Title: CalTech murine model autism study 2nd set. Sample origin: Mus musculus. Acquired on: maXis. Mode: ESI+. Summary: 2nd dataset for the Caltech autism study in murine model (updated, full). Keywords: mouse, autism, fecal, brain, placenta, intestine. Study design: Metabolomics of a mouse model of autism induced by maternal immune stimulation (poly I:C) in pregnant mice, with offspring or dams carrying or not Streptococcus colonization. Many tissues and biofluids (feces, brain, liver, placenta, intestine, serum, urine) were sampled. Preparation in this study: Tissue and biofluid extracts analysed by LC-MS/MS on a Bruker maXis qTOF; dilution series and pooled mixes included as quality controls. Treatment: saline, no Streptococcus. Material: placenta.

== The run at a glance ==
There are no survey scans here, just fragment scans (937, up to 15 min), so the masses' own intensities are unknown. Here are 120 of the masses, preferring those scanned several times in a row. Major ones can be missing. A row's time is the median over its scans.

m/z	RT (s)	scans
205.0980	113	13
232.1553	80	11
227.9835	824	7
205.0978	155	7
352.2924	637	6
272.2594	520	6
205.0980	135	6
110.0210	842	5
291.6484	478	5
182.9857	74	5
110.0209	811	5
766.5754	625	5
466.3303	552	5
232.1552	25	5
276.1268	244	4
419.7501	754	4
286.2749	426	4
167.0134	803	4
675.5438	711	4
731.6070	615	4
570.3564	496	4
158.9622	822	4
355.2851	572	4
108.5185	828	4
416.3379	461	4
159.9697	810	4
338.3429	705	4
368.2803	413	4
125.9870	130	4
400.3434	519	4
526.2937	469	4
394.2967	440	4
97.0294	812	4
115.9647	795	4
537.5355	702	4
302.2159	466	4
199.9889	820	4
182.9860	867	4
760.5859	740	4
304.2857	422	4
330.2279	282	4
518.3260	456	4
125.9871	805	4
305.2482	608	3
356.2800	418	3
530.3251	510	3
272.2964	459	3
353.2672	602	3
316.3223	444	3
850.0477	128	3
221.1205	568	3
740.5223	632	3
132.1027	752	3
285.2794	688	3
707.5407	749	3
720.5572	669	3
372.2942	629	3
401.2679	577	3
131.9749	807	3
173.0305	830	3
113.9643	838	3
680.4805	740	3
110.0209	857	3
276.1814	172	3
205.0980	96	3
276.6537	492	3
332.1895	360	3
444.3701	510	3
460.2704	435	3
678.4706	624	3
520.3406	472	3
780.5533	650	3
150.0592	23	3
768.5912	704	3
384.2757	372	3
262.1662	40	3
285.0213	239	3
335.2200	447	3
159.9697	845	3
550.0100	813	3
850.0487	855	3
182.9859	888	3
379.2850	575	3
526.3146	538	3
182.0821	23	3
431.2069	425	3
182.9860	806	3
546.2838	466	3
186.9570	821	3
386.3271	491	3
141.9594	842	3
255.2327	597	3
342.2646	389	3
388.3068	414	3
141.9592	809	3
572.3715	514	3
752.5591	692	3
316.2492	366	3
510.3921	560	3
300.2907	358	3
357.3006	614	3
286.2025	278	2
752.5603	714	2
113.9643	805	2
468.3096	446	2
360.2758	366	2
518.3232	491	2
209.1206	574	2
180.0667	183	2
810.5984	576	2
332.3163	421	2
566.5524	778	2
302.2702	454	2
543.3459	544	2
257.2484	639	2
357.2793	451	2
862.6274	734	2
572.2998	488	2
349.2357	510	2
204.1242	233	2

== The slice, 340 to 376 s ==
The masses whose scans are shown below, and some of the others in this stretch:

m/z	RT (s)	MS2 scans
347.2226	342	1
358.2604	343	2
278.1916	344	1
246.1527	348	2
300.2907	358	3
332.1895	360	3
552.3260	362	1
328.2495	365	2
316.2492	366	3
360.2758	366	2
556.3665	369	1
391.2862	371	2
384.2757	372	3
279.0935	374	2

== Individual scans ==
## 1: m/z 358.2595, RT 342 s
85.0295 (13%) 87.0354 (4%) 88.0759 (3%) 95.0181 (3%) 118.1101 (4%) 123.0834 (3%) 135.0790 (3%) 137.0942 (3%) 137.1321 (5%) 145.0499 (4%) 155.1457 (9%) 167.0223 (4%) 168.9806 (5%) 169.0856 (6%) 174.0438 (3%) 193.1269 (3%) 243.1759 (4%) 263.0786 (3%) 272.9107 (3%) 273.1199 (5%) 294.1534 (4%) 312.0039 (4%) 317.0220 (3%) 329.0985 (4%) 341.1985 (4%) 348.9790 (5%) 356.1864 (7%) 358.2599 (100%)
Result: Ion formula probably C19H36NO5+.

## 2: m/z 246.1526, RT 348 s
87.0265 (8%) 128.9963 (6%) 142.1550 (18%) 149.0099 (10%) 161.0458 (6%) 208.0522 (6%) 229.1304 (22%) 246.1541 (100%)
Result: Ion formula probably C12H24NO2S+. This scan alone may not settle the call.

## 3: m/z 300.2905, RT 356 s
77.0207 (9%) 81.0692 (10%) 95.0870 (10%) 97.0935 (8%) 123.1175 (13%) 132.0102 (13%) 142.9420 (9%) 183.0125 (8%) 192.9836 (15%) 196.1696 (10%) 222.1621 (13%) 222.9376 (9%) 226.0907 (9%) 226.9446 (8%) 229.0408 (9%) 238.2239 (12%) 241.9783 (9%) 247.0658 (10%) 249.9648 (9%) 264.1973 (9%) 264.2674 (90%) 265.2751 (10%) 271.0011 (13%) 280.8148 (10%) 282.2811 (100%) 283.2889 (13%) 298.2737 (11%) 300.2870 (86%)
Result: Neutral losses: H2O to 282.2811.

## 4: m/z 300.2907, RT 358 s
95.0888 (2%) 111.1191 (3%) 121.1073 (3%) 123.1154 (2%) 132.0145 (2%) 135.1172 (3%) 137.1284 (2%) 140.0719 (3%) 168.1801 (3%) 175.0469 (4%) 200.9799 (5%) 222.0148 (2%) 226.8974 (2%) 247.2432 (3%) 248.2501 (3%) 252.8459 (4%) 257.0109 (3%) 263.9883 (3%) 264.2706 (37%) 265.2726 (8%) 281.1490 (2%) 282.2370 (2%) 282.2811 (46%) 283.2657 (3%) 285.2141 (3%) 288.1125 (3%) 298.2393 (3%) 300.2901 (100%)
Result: Ion C18H38NO2+, likely [M+H]+ of C18H37NO2; structure open. (p = 0.72).
Assigned peaks:
135.1172 = C10H15+
247.2432 = C18H31+ (2 H2O + NH3 lost)
264.2706 = C18H34N+ (2 H2O lost)
282.2811 = C18H36NO+ (H2O lost)
283.2657 = C18H35O2+ (NH3 lost)
300.2901 = precursor

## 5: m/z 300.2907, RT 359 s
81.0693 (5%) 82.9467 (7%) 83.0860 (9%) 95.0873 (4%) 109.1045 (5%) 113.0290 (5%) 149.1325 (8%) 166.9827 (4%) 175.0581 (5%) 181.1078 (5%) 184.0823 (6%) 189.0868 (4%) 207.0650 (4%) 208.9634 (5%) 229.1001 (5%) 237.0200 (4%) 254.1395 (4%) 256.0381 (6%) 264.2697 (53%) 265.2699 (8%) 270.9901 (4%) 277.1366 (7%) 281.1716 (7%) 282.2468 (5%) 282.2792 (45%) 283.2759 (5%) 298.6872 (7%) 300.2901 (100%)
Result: The ion is C18H38NO2+. (p = 1.00).
Assigned peaks:
81.0693 = C6H9+
83.0860 = C6H11+
149.1325 = C11H17+
264.2697 = C18H34N+ (2 H2O lost)
282.2792 = C18H36NO+ (H2O lost)
300.2901 = precursor

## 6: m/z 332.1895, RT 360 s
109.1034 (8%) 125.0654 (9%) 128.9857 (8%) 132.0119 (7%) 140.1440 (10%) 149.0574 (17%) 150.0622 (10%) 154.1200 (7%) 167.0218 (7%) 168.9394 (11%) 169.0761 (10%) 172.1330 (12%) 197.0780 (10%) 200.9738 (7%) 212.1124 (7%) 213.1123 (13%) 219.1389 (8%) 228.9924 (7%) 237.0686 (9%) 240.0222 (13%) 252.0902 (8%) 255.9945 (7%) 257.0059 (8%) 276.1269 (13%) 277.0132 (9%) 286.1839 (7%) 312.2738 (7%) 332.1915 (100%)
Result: Neutral losses: CH2O2 to 286.1839, C4H8 to 276.1269. Small ions: 140.1440 C9H18N+.

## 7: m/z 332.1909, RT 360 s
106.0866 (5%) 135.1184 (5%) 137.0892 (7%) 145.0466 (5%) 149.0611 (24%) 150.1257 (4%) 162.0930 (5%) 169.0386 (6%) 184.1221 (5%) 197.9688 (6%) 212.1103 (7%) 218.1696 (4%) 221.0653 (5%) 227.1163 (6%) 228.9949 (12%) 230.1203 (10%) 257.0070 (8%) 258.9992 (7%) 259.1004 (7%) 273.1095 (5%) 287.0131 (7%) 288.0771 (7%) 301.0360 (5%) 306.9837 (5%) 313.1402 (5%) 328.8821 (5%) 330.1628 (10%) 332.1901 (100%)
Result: Small ions: 106.0866 C4H12NO2+.

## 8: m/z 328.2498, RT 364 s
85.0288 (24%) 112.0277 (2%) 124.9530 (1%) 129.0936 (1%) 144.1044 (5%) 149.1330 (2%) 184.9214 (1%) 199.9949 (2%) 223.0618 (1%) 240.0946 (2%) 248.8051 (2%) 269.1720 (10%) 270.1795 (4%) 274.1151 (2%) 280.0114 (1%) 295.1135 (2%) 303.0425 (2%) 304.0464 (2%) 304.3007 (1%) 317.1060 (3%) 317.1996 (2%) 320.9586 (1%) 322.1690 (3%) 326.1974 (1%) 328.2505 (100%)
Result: Ion formula probably C18H34NO4+. (p = 0.55).
Assigned peaks:
85.0288 = C4H5O2+
149.1330 = C11H17+ (C7H17NO4 lost)
328.2505 = precursor

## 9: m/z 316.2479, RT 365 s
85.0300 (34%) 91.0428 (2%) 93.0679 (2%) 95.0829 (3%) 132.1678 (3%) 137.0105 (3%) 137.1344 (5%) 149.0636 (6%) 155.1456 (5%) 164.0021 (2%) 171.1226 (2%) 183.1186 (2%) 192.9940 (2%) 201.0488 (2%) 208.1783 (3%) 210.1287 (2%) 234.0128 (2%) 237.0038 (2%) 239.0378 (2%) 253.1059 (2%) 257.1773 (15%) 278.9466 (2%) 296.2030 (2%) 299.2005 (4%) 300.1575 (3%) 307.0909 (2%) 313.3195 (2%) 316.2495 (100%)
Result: Ion formula probably C17H34NO4+.

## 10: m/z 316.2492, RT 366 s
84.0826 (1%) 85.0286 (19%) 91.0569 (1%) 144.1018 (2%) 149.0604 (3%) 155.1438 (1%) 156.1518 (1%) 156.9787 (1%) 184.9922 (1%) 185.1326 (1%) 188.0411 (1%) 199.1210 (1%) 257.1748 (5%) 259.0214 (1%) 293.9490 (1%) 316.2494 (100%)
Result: Lipid: CAR 10:0 (C17H33NO4, [M+H]+).
Assigned peaks:
85.0286 = C4H5O2+
144.1018 = C7H14NO2+ (C10H20O2 lost)
149.0604 = C9H9O2+
155.1438 = C10H19O+ (C7H15NO3 lost)
257.1748 = C14H25O4+ (C3H9N lost)
316.2494 = precursor

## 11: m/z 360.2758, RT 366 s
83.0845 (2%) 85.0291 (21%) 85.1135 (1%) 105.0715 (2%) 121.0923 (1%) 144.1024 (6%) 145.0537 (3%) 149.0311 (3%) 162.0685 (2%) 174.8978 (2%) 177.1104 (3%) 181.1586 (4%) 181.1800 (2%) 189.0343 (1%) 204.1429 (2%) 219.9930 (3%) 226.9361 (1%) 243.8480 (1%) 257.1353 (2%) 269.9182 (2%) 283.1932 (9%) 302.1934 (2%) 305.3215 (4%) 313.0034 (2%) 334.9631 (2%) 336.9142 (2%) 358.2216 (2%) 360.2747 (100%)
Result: [M+H]+ of CAR 12:0;O, C19H37NO5 (rule-based lipid annotation).
Assigned peaks:
85.0291 = C4H5O2+
144.1024 = C7H14NO2+
181.1586 = C12H21O+ (C7H17NO4 lost)
360.2747 = precursor

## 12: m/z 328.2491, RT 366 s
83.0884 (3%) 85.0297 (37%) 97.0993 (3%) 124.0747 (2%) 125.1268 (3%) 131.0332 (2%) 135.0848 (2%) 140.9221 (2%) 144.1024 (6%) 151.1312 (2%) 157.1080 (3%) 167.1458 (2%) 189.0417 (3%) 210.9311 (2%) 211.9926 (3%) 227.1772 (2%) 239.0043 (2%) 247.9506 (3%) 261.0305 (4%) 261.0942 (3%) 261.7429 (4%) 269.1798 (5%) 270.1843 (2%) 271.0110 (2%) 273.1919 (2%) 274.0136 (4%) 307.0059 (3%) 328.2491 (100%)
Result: Ion C18H34NO4+, likely [M+H]+ of C18H33NO4; structure open. (p = 0.76).
Assigned peaks:
85.0297 = C4H5O2+
144.1024 = C7H14NO2+ (C11H20O2 lost)
328.2491 = precursor

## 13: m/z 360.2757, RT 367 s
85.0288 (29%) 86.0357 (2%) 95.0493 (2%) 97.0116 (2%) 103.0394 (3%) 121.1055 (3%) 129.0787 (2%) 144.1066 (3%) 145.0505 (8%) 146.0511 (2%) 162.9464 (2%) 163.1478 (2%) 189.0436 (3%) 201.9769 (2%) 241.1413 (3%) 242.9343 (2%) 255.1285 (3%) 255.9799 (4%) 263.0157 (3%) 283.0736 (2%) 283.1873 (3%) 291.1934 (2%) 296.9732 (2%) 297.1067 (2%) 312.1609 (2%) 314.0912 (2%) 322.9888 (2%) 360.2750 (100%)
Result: Ion formula probably C19H38NO5+. (p = 0.80). Class: Fatty Acyls.
Assigned peaks:
85.0288 = C4H5O2+
95.0493 = C6H7O+
103.0394 = C4H7O3+
145.0505 = C6H9O4+
360.2750 = precursor

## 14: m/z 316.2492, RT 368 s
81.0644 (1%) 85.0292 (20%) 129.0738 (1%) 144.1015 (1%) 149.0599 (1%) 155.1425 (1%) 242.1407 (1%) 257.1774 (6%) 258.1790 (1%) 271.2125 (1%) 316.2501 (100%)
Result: Fragments are those of a acylcarnitine. Mass fits CAR 10:0, C17H33NO4, as [M+H]+.
Assigned peaks:
85.0292 = C4H5O2+
149.0599 = C9H9O2+
316.2501 = precursor

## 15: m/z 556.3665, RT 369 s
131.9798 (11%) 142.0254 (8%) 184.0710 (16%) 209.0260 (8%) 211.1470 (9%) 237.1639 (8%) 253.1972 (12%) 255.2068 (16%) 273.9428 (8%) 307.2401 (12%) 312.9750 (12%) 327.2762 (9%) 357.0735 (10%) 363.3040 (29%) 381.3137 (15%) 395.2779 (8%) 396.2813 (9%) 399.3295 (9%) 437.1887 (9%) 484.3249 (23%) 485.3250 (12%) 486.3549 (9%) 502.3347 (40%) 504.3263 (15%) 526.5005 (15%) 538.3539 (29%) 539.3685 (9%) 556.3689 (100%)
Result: Neutral losses: 3 H2O to 502.3347.

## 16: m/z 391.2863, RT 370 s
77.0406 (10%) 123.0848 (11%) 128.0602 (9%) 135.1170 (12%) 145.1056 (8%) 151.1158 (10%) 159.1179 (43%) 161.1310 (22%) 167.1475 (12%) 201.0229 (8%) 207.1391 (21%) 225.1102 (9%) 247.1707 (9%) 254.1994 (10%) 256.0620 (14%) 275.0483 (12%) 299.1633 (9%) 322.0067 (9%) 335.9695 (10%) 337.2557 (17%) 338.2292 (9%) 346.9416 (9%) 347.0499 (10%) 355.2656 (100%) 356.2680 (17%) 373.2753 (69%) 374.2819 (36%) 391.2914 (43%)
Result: The ion is C24H39O4+. (p = 1.00). Class: Steroids and steroid derivatives.
Assigned peaks:
135.1170 = C10H15+
159.1179 = C12H15+
207.1391 = C13H19O2+ (C11H20O2 lost)
247.1707 = C16H23O2+ (C8H16O2 lost)
337.2557 = C24H33O+ (3 H2O lost)
355.2656 = C24H35O2+ (2 H2O lost)
373.2753 = C24H37O3+ (H2O lost)
374.2819 = C24H38O3+•

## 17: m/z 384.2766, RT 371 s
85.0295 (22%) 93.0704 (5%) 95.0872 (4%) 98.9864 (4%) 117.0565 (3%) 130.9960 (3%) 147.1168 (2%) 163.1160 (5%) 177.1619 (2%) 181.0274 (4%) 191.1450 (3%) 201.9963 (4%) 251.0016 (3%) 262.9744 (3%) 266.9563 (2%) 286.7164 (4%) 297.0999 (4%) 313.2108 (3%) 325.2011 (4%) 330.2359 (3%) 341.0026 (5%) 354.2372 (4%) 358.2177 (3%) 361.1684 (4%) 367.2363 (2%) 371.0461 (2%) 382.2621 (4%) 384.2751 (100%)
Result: Small ions: 147.1168 C11H15+, 93.0704 C7H9+, 85.0295 C4H5O2+.

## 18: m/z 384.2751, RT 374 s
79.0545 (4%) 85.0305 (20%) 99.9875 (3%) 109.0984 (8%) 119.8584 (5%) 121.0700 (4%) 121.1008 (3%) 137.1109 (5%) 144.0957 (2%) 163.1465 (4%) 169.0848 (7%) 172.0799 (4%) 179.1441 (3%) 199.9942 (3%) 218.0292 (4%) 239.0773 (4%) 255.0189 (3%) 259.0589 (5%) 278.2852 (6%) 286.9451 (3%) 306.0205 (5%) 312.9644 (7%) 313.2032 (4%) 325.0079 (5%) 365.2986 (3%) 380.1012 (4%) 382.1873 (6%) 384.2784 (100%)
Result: Ion formula probably C21H38NO5+. The call may need more than this one scan.

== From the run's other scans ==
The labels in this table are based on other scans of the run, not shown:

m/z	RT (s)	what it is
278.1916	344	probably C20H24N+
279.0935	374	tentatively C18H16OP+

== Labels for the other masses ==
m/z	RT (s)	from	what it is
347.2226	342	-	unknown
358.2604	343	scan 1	tentatively C19H36NO5+
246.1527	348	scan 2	tentatively C12H24NO2S+
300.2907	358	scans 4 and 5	probably C18H37NO2 [M+H]+
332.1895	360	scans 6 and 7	unknown
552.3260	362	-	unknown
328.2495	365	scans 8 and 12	probably C18H33NO4 [M+H]+
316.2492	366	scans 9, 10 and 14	CAR 10:0, C17H33NO4 [M+H]+
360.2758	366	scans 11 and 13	CAR 12:0;O, C19H37NO5 [M+H]+
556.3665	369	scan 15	unknown
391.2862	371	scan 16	C24H39O4+
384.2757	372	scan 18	tentatively C21H38NO5+